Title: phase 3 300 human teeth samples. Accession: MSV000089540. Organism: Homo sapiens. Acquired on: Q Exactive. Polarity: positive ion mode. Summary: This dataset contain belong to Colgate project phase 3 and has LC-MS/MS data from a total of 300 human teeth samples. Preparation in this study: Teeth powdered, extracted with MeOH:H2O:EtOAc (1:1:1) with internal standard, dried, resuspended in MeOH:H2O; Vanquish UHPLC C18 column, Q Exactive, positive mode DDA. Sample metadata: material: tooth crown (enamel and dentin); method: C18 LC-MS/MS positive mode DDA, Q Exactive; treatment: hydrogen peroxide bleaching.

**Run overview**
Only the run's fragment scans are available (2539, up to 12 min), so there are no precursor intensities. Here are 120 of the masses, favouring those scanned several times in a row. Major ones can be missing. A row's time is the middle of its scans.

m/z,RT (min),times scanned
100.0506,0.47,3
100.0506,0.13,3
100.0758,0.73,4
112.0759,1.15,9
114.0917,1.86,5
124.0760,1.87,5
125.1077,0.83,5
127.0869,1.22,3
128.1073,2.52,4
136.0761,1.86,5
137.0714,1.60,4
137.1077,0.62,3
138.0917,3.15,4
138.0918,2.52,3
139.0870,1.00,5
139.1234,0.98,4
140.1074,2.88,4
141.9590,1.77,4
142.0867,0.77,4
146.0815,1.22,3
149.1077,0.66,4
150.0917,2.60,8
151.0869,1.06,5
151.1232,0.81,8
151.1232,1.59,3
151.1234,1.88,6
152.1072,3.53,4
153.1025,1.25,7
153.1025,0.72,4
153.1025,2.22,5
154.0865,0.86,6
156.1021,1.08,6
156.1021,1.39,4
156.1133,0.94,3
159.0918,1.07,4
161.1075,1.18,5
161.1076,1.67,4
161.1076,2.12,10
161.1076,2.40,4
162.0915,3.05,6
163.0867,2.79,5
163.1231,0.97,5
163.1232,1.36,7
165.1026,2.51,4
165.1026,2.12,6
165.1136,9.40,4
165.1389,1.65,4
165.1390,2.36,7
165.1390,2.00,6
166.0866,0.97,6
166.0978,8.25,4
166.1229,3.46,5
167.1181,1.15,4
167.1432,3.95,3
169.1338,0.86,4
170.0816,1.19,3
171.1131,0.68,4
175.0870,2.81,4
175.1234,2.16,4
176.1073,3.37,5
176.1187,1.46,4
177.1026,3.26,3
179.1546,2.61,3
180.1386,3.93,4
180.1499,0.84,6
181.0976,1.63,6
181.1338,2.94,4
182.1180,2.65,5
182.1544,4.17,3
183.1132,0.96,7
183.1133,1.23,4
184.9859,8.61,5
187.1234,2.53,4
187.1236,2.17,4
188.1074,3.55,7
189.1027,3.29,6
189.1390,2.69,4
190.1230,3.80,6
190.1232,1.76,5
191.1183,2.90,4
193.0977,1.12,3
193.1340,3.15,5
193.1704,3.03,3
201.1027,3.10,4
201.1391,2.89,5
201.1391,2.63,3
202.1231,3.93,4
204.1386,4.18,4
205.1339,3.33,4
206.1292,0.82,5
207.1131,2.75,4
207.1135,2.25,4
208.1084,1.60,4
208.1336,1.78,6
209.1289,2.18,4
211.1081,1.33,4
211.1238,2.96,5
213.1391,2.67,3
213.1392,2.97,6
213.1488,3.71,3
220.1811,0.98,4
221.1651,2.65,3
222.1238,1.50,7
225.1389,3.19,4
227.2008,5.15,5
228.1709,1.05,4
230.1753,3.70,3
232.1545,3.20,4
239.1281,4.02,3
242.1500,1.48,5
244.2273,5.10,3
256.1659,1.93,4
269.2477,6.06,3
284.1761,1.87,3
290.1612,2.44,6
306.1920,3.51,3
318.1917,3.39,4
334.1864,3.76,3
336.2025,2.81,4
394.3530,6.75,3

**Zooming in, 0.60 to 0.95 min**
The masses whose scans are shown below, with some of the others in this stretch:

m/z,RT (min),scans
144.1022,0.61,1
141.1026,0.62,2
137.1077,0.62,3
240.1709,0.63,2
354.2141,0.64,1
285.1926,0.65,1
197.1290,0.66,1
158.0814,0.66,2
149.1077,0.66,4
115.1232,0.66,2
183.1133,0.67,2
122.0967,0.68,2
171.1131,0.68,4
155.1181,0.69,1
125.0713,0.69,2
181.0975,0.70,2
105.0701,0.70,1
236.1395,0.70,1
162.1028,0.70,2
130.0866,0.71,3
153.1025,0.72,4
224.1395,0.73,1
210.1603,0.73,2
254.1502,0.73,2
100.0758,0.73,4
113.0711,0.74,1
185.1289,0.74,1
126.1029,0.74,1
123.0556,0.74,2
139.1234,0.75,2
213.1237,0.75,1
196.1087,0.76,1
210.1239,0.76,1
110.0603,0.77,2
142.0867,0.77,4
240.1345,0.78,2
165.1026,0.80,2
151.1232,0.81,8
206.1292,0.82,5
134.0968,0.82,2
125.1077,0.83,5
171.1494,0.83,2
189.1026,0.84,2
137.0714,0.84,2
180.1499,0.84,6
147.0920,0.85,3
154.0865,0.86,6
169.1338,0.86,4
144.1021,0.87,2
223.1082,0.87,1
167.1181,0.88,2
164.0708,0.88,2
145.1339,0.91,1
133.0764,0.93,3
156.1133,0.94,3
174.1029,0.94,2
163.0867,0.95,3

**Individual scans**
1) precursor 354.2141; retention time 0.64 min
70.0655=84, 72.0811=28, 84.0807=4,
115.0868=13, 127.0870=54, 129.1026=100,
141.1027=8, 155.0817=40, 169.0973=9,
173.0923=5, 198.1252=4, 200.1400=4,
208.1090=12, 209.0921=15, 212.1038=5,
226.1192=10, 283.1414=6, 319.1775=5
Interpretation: Ion C16H28N5O4+, likely [M+H]+ of C16H27N5O4; structure open. (p = 0.96).
Candidates for C16H27N5O4 [M+H]+, with the chance of each:
- CC(NC(=O)C1CCCN1C(=O)CN)C(=O)NCC(=O)N1CCCC1 (in silico) (0.09)
- CNC(=O)C1CCCN1C(=O)C(C)NC(=O)C1CCCN1C(=O)CN (in silico) (0.03)
- other (0.88)
Peak formulas, by exact mass:
- 319.1775: C16H23N4O3+ (loss of H2O + NH3)
- 283.1414: C12H19N4O4+ (loss of C4H9N)
- 226.1192: C10H16N3O3+ (loss of C6H12N2O)
- 212.1038: C9H14N3O3+ (loss of C7H14N2O)
- 209.0921: C10H13N2O3+ (loss of C6H15N3O)
- 208.1090: C10H14N3O2+ (loss of C6H14N2O2)
- 200.1400: C9H18N3O2+ (loss of C7H10N2O2)
- 173.0923: C7H13N2O3+ (loss of C9H15N3O)
- 169.0973: C8H13N2O2+ (loss of C8H15N3O2)
- 155.0817: C7H11N2O2+ (loss of C9H17N3O2)
- 141.1027: C7H13N2O+
- 129.1026: C6H13N2O+
- 127.0870: C6H11N2O+
- 115.0868: C5H11N2O+
- 84.0807: C5H10N+
- 72.0811: C4H10N+
- 70.0655: C4H8N+

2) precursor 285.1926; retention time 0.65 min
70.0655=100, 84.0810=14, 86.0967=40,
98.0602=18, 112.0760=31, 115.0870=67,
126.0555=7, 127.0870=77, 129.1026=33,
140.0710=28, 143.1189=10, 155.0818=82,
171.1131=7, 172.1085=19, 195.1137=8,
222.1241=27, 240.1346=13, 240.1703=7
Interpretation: Ion C13H25N4O3+, likely [M+H]+ of C13H24N4O3; structure open. (p = 0.90).
Peak formulas, by exact mass:
- 240.1703: C12H22N3O2+ (loss of CH3NO)
- 240.1346: C11H18N3O3+ (loss of C2H7N)
- 222.1241: C11H16N3O2+
- 195.1137: C10H15N2O2+ (loss of C3H10N2O)
- 172.1085: C7H14N3O2+ (loss of C6H11NO)
- 171.1131: C8H15N2O2+ (loss of C5H10N2O)
- 155.0818: C7H11N2O2+ (loss of C6H14N2O)
- 143.1189: C7H15N2O+ (loss of C6H10N2O2)
- 140.0710: C7H10NO2+ (loss of C6H15N3O)
- 129.1026: C6H13N2O+ (loss of C7H12N2O2)
- 127.0870: C6H11N2O+ (loss of C7H14N2O2)
- 126.0555: C6H8NO2+ (loss of C7H17N3O)
- 115.0870: C5H11N2O+ (loss of C8H14N2O2)
- 112.0760: C6H10NO+ (loss of C7H15N3O2)
- 98.0602: C5H8NO+ (loss of C8H17N3O2)
- 86.0967: C5H12N+ (loss of C8H13N3O3)
- 84.0810: C5H10N+
- 70.0655: C4H8N+

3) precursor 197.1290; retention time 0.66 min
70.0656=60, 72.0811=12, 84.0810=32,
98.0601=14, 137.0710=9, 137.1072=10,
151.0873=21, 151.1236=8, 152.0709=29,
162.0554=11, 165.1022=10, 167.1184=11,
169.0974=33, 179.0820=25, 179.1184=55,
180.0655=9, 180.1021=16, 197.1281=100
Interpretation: Ion formula C10H17N2O2+; adduct and structure open. (p = 0.97).
Peak formulas, by exact mass:
- 197.1281: C10H17N2O2+ precursor
- 180.1021: C10H14NO2+ (loss of NH3)
- 179.1184: C10H15N2O+ (loss of H2O)
- 169.0974: C8H13N2O2+ (loss of C2H4)
- 167.1184: C9H15N2O+ (loss of CH2O)
- 165.1022: C9H13N2O+ (loss of CH4O)
- 152.0709: C8H10NO2+ (loss of C2H7N)
- 151.1236: C9H15N2+ (loss of CH2O2)
- 151.0873: C8H11N2O+ (loss of C2H6O)
- 137.1072: C8H13N2+ (loss of C2H4O2)
- 137.0710: C7H9N2O+ (loss of C3H8O)
- 98.0601: C5H8NO+ (loss of C5H9NO)
- 84.0810: C5H10N+ (loss of C5H7NO2)
- 72.0811: C4H10N+ (loss of C6H7NO2)
- 70.0656: C4H8N+ (loss of C6H9NO2)

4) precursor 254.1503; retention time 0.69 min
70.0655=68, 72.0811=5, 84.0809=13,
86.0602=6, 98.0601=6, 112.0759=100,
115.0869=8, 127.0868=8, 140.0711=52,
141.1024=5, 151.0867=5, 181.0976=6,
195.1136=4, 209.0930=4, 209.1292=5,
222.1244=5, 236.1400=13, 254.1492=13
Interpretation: Ion C12H20N3O3+, likely [M+H]+ of C12H19N3O3; structure open. (p = 0.91). Class: Carboxylic acids and derivatives.
Candidates for C12H19N3O3 [M+H]+, with the chance of each:
- CC(=O)N1CCCC1C(=O)N1CCCC1C(N)=O (0.49)
- CC=C(NC(=O)C1CCCN1C(C)=O)C(=O)NC (0.03)
- other (0.48)
Peak formulas, by exact mass:
- 254.1492: C12H20N3O3+ precursor
- 236.1400: C12H18N3O2+ (loss of H2O)
- 222.1244: C11H16N3O2+ (loss of CH4O)
- 209.1292: C11H17N2O2+ (loss of CH3NO)
- 209.0930: C10H13N2O3+ (loss of C2H7N)
- 195.1136: C10H15N2O2+ (loss of C2H5NO)
- 181.0976: C9H13N2O2+ (loss of C3H7NO)
- 151.0867: C8H11N2O+ (loss of C4H9NO2)
- 141.1024: C7H13N2O+ (loss of C5H7NO2)
- 140.0711: C7H10NO2+ (loss of C5H10N2O)
- 127.0868: C6H11N2O+ (loss of C6H9NO2)
- 115.0869: C5H11N2O+ (loss of C7H9NO2)
- 112.0759: C6H10NO+ (loss of C6H10N2O2)
- 98.0601: C5H8NO+ (loss of C7H12N2O2)
- 86.0602: C4H8NO+ (loss of C8H12N2O2)
- 84.0809: C5H10N+ (loss of C7H10N2O3)
- 72.0811: C4H10N+ (loss of C8H10N2O3)
- 70.0655: C4H8N+ (loss of C8H12N2O3)

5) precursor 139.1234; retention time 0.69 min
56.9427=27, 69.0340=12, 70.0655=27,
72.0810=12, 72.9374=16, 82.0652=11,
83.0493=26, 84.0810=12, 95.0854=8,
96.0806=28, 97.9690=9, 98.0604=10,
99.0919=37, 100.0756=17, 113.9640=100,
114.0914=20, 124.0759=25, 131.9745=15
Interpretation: Ion formula C8H15N2+; adduct and structure open. This scan alone may not settle the call. Some main peaks are unassigned, so the spectrum may be mixed.

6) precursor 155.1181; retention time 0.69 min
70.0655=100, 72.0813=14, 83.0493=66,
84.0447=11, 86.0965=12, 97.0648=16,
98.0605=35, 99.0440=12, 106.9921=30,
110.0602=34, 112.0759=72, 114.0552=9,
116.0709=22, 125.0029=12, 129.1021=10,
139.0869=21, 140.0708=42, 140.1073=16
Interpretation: Ion formula C8H15N2O+; adduct and structure open. (p = 0.99).
Peak formulas, by exact mass:
- 139.0869: C7H11N2O+ (loss of CH4)
- 129.1021: C6H13N2O+ (loss of C2H2)
- 112.0759: C6H10NO+ (loss of C2H5N)
- 110.0602: C6H8NO+ (loss of C2H7N)
- 98.0605: C5H8NO+ (loss of C3H7N)
- 97.0648: C6H9O+ (loss of C2H6N2)
- 86.0965: C5H12N+ (loss of C3H3NO)
- 84.0447: C4H6NO+ (loss of C4H9N)
- 83.0493: C5H7O+ (loss of C3H8N2)
- 72.0813: C4H10N+ (loss of C4H5NO)
- 70.0655: C4H8N+ (loss of C4H7NO)

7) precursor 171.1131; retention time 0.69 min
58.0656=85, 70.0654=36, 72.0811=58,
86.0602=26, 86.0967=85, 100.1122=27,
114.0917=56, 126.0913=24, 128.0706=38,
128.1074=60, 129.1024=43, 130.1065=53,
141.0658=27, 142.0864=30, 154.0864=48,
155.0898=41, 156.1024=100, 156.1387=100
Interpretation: Ion C8H15N2O2+, likely [M+H]+ of C8H14N2O2; structure open. (p = 0.81).
Peak formulas, by exact mass:
- 154.0864: C8H12NO2+ (loss of NH3)
- 142.0864: C7H12NO2+ (loss of CH3N)
- 141.0658: C6H9N2O2+ (loss of C2H6)
- 129.1024: C6H13N2O+ (loss of C2H2O)
- 128.1074: C7H14NO+ (loss of HNCO)
- 128.0706: C6H10NO2+ (loss of C2H5N)
- 126.0913: C7H12NO+ (loss of CH3NO)
- 114.0917: C6H12NO+ (loss of C2H3NO)
- 100.1122: C6H14N+ (loss of C2HNO2)
- 86.0967: C5H12N+ (loss of C3H3NO2)
- 86.0602: C4H8NO+ (loss of C4H7NO)
- 72.0811: C4H10N+ (loss of C4H5NO2)
- 70.0654: C4H8N+ (loss of C4H7NO2)
- 58.0656: C3H8N+ (loss of C5H7NO2)

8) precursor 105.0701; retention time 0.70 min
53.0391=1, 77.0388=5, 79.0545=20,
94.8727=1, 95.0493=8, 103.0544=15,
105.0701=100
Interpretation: Ion formula C8H9+; adduct and structure open. (p = 1.00).
Peak formulas, by exact mass:
- 105.0701: C8H9+ precursor
- 79.0545: C6H7+ (loss of C2H2)
- 77.0388: C6H5+ (loss of C2H4)
- 53.0391: C4H5+ (loss of C4H4)

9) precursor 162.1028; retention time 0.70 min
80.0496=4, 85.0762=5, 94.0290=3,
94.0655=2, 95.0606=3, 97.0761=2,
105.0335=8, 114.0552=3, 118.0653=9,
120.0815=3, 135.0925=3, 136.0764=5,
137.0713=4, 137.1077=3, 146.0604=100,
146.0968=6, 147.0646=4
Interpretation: Ion formula C9H12N3+; adduct and structure open. This scan alone may not settle the call. Some main peaks are unassigned, so the spectrum may be mixed.

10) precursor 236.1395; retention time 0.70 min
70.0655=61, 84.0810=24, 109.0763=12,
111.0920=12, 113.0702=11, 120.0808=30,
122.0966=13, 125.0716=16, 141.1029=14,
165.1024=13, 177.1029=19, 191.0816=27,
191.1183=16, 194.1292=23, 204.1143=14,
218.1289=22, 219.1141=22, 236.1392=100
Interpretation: Ion formula C12H18N3O2+; adduct and structure open. (p = 0.94).
Peak formulas, by exact mass:
- 236.1392: C12H18N3O2+ precursor
- 219.1141: C12H15N2O2+ (loss of NH3)
- 218.1289: C12H16N3O+ (loss of H2O)
- 204.1143: C11H14N3O+ (loss of CH4O)
- 194.1292: C10H16N3O+ (loss of C2H2O)
- 191.1183: C11H15N2O+ (loss of CH3NO)
- 191.0816: C10H11N2O2+ (loss of C2H7N)
- 177.1029: C10H13N2O+ (loss of C2H5NO)
- 165.1024: C9H13N2O+ (loss of C3H5NO)
- 141.1029: C7H13N2O+ (loss of C5H5NO)
- 125.0716: C6H9N2O+ (loss of C6H9NO)
- 122.0966: C8H12N+ (loss of C4H6N2O2)
- 120.0808: C8H10N+ (loss of C4H8N2O2)
- 111.0920: C6H11N2+ (loss of C6H7NO2)
- 109.0763: C6H9N2+ (loss of C6H9NO2)
- 84.0810: C5H10N+ (loss of C7H8N2O2)
- 70.0655: C4H8N+ (loss of C8H10N2O2)

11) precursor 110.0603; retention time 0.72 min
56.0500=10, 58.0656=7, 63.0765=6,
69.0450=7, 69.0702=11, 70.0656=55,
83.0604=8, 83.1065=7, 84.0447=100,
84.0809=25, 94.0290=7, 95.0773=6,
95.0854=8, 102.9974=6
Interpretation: Ion formula C6H8NO+; adduct and structure open. (p = 1.00).
Peak formulas, by exact mass:
- 94.0290: C5H4NO+ (loss of CH4)
- 84.0447: C4H6NO+ (loss of C2H2)
- 56.0500: C3H6N+ (loss of C3H2O)

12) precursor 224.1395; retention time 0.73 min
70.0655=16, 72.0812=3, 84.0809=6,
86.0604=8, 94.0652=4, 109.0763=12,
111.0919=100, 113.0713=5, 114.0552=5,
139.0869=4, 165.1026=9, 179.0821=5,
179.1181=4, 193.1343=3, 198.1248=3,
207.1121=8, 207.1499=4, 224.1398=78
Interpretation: Ion formula C11H18N3O2+; adduct and structure open. (p = 0.95).
Peak formulas, by exact mass:
- 224.1398: C11H18N3O2+ precursor
- 179.0821: C9H11N2O2+ (loss of C2H7N)
- 165.1026: C9H13N2O+ (loss of C2H5NO)
- 114.0552: C5H8NO2+ (loss of C6H10N2)
- 113.0713: C5H9N2O+ (loss of C6H9NO)
- 111.0919: C6H11N2+ (loss of C5H7NO2)
- 109.0763: C6H9N2+ (loss of C5H9NO2)
- 94.0652: C6H8N+ (loss of C5H10N2O2)
- 86.0604: C4H8NO+ (loss of C7H10N2O)
- 84.0809: C5H10N+ (loss of C6H8N2O2)
- 70.0655: C4H8N+ (loss of C7H10N2O2)

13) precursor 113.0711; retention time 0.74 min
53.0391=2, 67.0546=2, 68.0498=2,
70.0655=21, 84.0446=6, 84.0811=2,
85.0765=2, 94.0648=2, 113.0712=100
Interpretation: Ion C5H9N2O+, likely [M+H]+ of C5H8N2O; structure open. (p = 0.90).
Candidates for C5H8N2O [M+H]+, with the chance of each:
- 4-methyl-5,6-dihydro-1H-pyrimidin-2-one, CC1=NC(=O)NCC1 (0.12)
- other (0.88)
Peak formulas, by exact mass:
- 113.0712: C5H9N2O+ precursor
- 85.0765: C4H9N2+ (loss of CO)
- 84.0446: C4H6NO+ (loss of CH3N)
- 70.0655: C4H8N+ (loss of HNCO)
- 68.0498: C4H6N+ (loss of CH3NO)
- 53.0391: C4H5+ (loss of CH4N2O)

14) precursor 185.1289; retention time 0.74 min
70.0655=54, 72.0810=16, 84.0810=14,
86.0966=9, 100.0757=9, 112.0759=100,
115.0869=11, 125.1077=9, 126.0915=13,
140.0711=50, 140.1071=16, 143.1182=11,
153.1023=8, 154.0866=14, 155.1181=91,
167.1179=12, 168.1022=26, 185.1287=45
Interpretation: Ion formula C9H17N2O2+; adduct and structure open. (p = 0.99).
Peak formulas, by exact mass:
- 185.1287: C9H17N2O2+ precursor
- 168.1022: C9H14NO2+ (loss of NH3)
- 167.1179: C9H15N2O+ (loss of H2O)
- 155.1181: C8H15N2O+ (loss of CH2O)
- 154.0866: C8H12NO2+ (loss of CH5N)
- 153.1023: C8H13N2O+ (loss of CH4O)
- 143.1182: C7H15N2O+ (loss of C2H2O)
- 140.1071: C8H14NO+ (loss of CH3NO)
- 140.0711: C7H10NO2+ (loss of C2H7N)
- 126.0915: C7H12NO+ (loss of C2H5NO)
- 125.1077: C7H13N2+ (loss of C2H4O2)
- 115.0869: C5H11N2O+ (loss of C4H6O)
- 112.0759: C6H10NO+ (loss of C3H7NO)
- 100.0757: C5H10NO+ (loss of C4H7NO)
- 86.0966: C5H12N+ (loss of C4H5NO2)
- 84.0810: C5H10N+ (loss of C4H7NO2)
- 72.0810: C4H10N+ (loss of C5H7NO2)
- 70.0655: C4H8N+ (loss of C5H9NO2)

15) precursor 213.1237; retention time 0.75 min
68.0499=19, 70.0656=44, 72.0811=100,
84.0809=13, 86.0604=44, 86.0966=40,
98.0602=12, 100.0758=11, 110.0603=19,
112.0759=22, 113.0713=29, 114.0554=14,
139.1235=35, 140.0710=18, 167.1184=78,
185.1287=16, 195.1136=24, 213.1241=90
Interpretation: Ion C10H17N2O3+, likely [M+H]+ of C10H16N2O3; structure open. (p = 0.94). Class: Carboxylic acids and derivatives.
Peak formulas, by exact mass:
- 213.1241: C10H17N2O3+ precursor
- 195.1136: C10H15N2O2+ (loss of H2O)
- 185.1287: C9H17N2O2+ (loss of CO)
- 167.1184: C9H15N2O+ (loss of CH2O2)
- 140.0710: C7H10NO2+ (loss of C3H7NO)
- 139.1235: C8H15N2+ (loss of C2H2O3)
- 114.0554: C5H8NO2+ (loss of C5H9NO)
- 113.0713: C5H9N2O+ (loss of C5H8O2)
- 112.0759: C6H10NO+ (loss of C4H7NO2)
- 110.0603: C6H8NO+ (loss of C4H9NO2)
- 100.0758: C5H10NO+ (loss of C5H7NO2)
- 98.0602: C5H8NO+ (loss of C5H9NO2)
- 86.0966: C5H12N+ (loss of C5H5NO3)
- 86.0604: C4H8NO+ (loss of C6H9NO2)
- 84.0809: C5H10N+ (loss of C5H7NO3)
- 72.0811: C4H10N+ (loss of C6H7NO3)
- 70.0656: C4H8N+ (loss of C6H9NO3)
- 68.0499: C4H6N+ (loss of C6H11NO3)

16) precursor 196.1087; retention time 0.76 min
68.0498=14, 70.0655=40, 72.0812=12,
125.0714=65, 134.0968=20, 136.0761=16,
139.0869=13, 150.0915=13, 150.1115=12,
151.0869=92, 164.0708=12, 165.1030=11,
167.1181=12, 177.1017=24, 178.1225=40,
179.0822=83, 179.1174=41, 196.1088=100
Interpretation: Tentative composition C9H14N3O2+. (p = 0.89).
Peak formulas, by exact mass:
- 196.1088: C9H14N3O2+ precursor
- 179.0822: C9H11N2O2+ (loss of NH3)
- 151.0869: C8H11N2O+ (loss of CH3NO)
- 139.0869: C7H11N2O+ (loss of C2H3NO)
- 136.0761: C8H10NO+ (loss of CH4N2O)
- 125.0714: C6H9N2O+ (loss of C3H5NO)
- 72.0812: C4H10N+ (loss of C5H4N2O2)
- 70.0655: C4H8N+ (loss of C5H6N2O2)
- 68.0498: C4H6N+ (loss of C5H8N2O2)

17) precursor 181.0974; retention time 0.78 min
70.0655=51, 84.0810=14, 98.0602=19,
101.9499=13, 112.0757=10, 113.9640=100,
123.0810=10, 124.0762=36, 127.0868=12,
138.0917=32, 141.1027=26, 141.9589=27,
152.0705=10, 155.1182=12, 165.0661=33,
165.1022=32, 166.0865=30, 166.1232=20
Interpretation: Ion formula C9H13N2O2+; adduct and structure open. This scan alone may not settle the call. (p = 0.95).
Peak formulas, by exact mass:
- 165.0661: C8H9N2O2+ (loss of CH4)
- 152.0705: C8H10NO2+ (loss of CH3N)
- 138.0917: C8H12NO+ (loss of HNCO)
- 127.0868: C6H11N2O+ (loss of C3H2O)
- 124.0762: C7H10NO+ (loss of C2H3NO)
- 123.0810: C8H11O+ (loss of CH2N2O)
- 112.0757: C6H10NO+ (loss of C3H3NO)
- 98.0602: C5H8NO+ (loss of C4H5NO)
- 84.0810: C5H10N+ (loss of C4H3NO2)
- 70.0655: C4H8N+ (loss of C5H5NO2)

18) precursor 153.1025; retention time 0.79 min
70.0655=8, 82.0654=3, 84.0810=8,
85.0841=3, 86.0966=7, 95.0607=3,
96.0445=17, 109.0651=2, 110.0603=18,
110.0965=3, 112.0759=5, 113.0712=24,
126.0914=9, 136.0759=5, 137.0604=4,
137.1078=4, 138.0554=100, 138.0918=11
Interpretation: Elutes with scan 7, and the two masses fit one molecule, C8H14N2O2, as [M+H]+ there and [M+H-H2O]+ here. That would make the ion C8H13N2O+.

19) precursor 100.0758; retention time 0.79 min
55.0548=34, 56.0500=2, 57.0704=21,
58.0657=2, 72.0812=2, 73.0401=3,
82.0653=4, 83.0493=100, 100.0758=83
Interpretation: Ion formula C5H10NO+; adduct and structure open. (p = 1.00).
Peak formulas, by exact mass:
- 100.0758: C5H10NO+ precursor
- 83.0493: C5H7O+ (loss of NH3)
- 57.0704: C4H9+ (loss of HNCO)
- 55.0548: C4H7+ (loss of CH3NO)

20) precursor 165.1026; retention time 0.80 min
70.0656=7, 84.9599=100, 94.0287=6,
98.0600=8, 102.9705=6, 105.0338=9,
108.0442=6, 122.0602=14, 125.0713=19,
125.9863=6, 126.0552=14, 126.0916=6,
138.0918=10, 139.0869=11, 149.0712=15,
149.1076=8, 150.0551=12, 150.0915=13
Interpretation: Tentative composition C9H13N2O+. May be an in-source fragment. Some main peaks are unassigned, so the spectrum may be mixed.

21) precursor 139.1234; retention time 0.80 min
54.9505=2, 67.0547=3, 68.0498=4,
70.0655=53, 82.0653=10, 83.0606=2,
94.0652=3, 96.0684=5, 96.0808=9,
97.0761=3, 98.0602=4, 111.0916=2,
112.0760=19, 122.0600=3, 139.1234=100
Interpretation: Tentative composition C8H15N2+. (p = 0.77).
Peak formulas, by exact mass:
- 139.1234: C8H15N2+ precursor
- 97.0761: C5H9N2+ (loss of C3H6)
- 96.0808: C6H10N+ (loss of C2H5N)
- 94.0652: C6H8N+ (loss of C2H7N)
- 82.0653: C5H8N+ (loss of C3H7N)
- 70.0655: C4H8N+ (loss of C4H7N)
- 68.0498: C4H6N+ (loss of C4H9N)
- 67.0547: C5H7+ (loss of C3H8N2)

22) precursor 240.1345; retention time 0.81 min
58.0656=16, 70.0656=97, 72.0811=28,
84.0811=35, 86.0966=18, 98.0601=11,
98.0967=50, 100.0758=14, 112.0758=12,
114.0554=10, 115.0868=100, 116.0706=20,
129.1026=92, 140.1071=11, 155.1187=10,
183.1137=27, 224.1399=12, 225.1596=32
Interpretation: Ion C11H18N3O3+, likely [M+H]+ of C11H17N3O3; structure open. This scan alone may not settle the call. (p = 0.71).
Candidates for C11H17N3O3 [M+H]+, with the chance of each:
- O=C1CCC(C(=O)NCC(=O)N2CCCC2)N1 (0.19)
- other (0.81)
Peak formulas, by exact mass:
- 183.1137: C9H15N2O2+ (loss of C2H3NO)
- 155.1187: C8H15N2O+ (loss of C3H3NO2)
- 140.1071: C8H14NO+ (loss of C3H4N2O2)
- 129.1026: C6H13N2O+ (loss of C5H5NO2)
- 116.0706: C5H10NO2+ (loss of C6H8N2O)
- 115.0868: C5H11N2O+ (loss of C6H7NO2)
- 114.0554: C5H8NO2+ (loss of C6H10N2O)
- 112.0758: C6H10NO+ (loss of C5H8N2O2)
- 100.0758: C5H10NO+ (loss of C6H8N2O2)
- 98.0967: C6H12N+ (loss of C5H6N2O3)
- 98.0601: C5H8NO+ (loss of C6H10N2O2)
- 86.0966: C5H12N+ (loss of C6H6N2O3)
- 84.0811: C5H10N+ (loss of C6H8N2O3)
- 72.0811: C4H10N+ (loss of C7H8N2O3)
- 70.0656: C4H8N+ (loss of C7H10N2O3)
- 58.0656: C3H8N+ (loss of C8H10N2O3)

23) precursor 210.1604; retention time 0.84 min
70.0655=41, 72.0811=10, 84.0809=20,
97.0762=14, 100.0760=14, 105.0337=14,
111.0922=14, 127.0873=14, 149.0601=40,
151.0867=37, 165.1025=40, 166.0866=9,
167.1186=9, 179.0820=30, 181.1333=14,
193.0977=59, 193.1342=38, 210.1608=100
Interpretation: Tentative composition C11H20N3O+. This scan alone may not settle the call. (p = 0.89).
Peak formulas, by exact mass:
- 210.1608: C11H20N3O+ precursor
- 193.1342: C11H17N2O+ (loss of NH3)
- 181.1333: C10H17N2O+ (loss of CH3N)
- 167.1186: C9H15N2O+ (loss of C2H5N)
- 165.1025: C9H13N2O+ (loss of C2H7N)
- 151.0867: C8H11N2O+ (loss of C3H9N)
- 127.0873: C6H11N2O+ (loss of C5H9N)
- 111.0922: C6H11N2+ (loss of C5H9NO)
- 105.0337: C7H5O+
- 100.0760: C5H10NO+ (loss of C6H10N2)
- 97.0762: C5H9N2+ (loss of C6H11NO)
- 84.0809: C5H10N+ (loss of C6H10N2O)
- 72.0811: C4H10N+ (loss of C7H10N2O)
- 70.0655: C4H8N+ (loss of C7H12N2O)

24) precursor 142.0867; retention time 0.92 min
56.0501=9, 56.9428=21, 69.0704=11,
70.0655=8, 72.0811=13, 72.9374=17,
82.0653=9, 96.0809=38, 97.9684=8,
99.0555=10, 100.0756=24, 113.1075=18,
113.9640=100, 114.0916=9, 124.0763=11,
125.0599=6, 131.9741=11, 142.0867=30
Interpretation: Ion C7H12NO2+, likely [M+H]+ of C7H11NO2; structure open.

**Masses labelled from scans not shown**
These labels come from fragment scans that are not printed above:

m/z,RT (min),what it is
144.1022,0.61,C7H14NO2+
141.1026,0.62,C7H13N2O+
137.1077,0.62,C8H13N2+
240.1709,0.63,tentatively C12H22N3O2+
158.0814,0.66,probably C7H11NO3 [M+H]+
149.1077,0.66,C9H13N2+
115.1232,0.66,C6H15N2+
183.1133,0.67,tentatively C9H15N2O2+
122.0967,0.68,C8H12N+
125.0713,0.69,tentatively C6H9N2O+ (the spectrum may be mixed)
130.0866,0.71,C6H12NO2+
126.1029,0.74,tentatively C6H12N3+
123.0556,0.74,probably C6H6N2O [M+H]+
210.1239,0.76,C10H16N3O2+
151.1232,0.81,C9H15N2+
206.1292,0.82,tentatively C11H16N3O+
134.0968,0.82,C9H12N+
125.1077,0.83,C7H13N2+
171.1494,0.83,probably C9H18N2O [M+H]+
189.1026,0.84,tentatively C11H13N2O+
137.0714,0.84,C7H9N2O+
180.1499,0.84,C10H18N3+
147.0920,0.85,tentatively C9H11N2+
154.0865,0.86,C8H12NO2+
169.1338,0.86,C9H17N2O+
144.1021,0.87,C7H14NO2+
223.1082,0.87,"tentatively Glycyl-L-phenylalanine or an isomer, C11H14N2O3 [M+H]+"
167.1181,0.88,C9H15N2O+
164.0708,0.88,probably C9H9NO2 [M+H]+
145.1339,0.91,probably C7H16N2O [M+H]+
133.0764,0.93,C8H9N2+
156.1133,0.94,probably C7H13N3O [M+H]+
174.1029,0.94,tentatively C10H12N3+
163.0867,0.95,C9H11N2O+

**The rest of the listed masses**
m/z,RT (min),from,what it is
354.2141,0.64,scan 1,probably C16H27N5O4 [M+H]+
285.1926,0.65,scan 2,probably C13H24N4O3 [M+H]+
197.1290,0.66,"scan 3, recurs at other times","C10H17N2O2+ (perhaps background, or a peak's tail)"
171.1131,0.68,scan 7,probably C8H14N2O2 [M+H]+
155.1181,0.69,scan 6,C8H15N2O+
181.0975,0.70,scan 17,probably C9H13N2O2+
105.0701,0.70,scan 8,C8H9+
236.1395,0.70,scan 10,C12H18N3O2+
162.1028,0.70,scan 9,probably C9H12N3+ (the spectrum may be mixed)
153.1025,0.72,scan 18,probably C8H13N2O+ (the spectrum may be mixed)
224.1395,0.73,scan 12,C11H18N3O2+
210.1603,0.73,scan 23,tentatively C11H20N3O+
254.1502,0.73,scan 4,probably C12H19N3O3 [M+H]+
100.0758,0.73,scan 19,C5H10NO+
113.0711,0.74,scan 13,probably C5H8N2O [M+H]+
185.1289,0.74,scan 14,C9H17N2O2+
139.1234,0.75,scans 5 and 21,probably C8H15N2+ (the spectrum may be mixed)
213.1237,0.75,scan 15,probably C10H16N2O3 [M+H]+
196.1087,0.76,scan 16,tentatively C9H14N3O2+
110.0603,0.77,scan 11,C6H8NO+
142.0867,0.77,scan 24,probably C7H11NO2 [M+H]+
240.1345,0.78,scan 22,probably C11H17N3O3 [M+H]+
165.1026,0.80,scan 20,tentatively C9H13N2O+ (the spectrum may be mixed)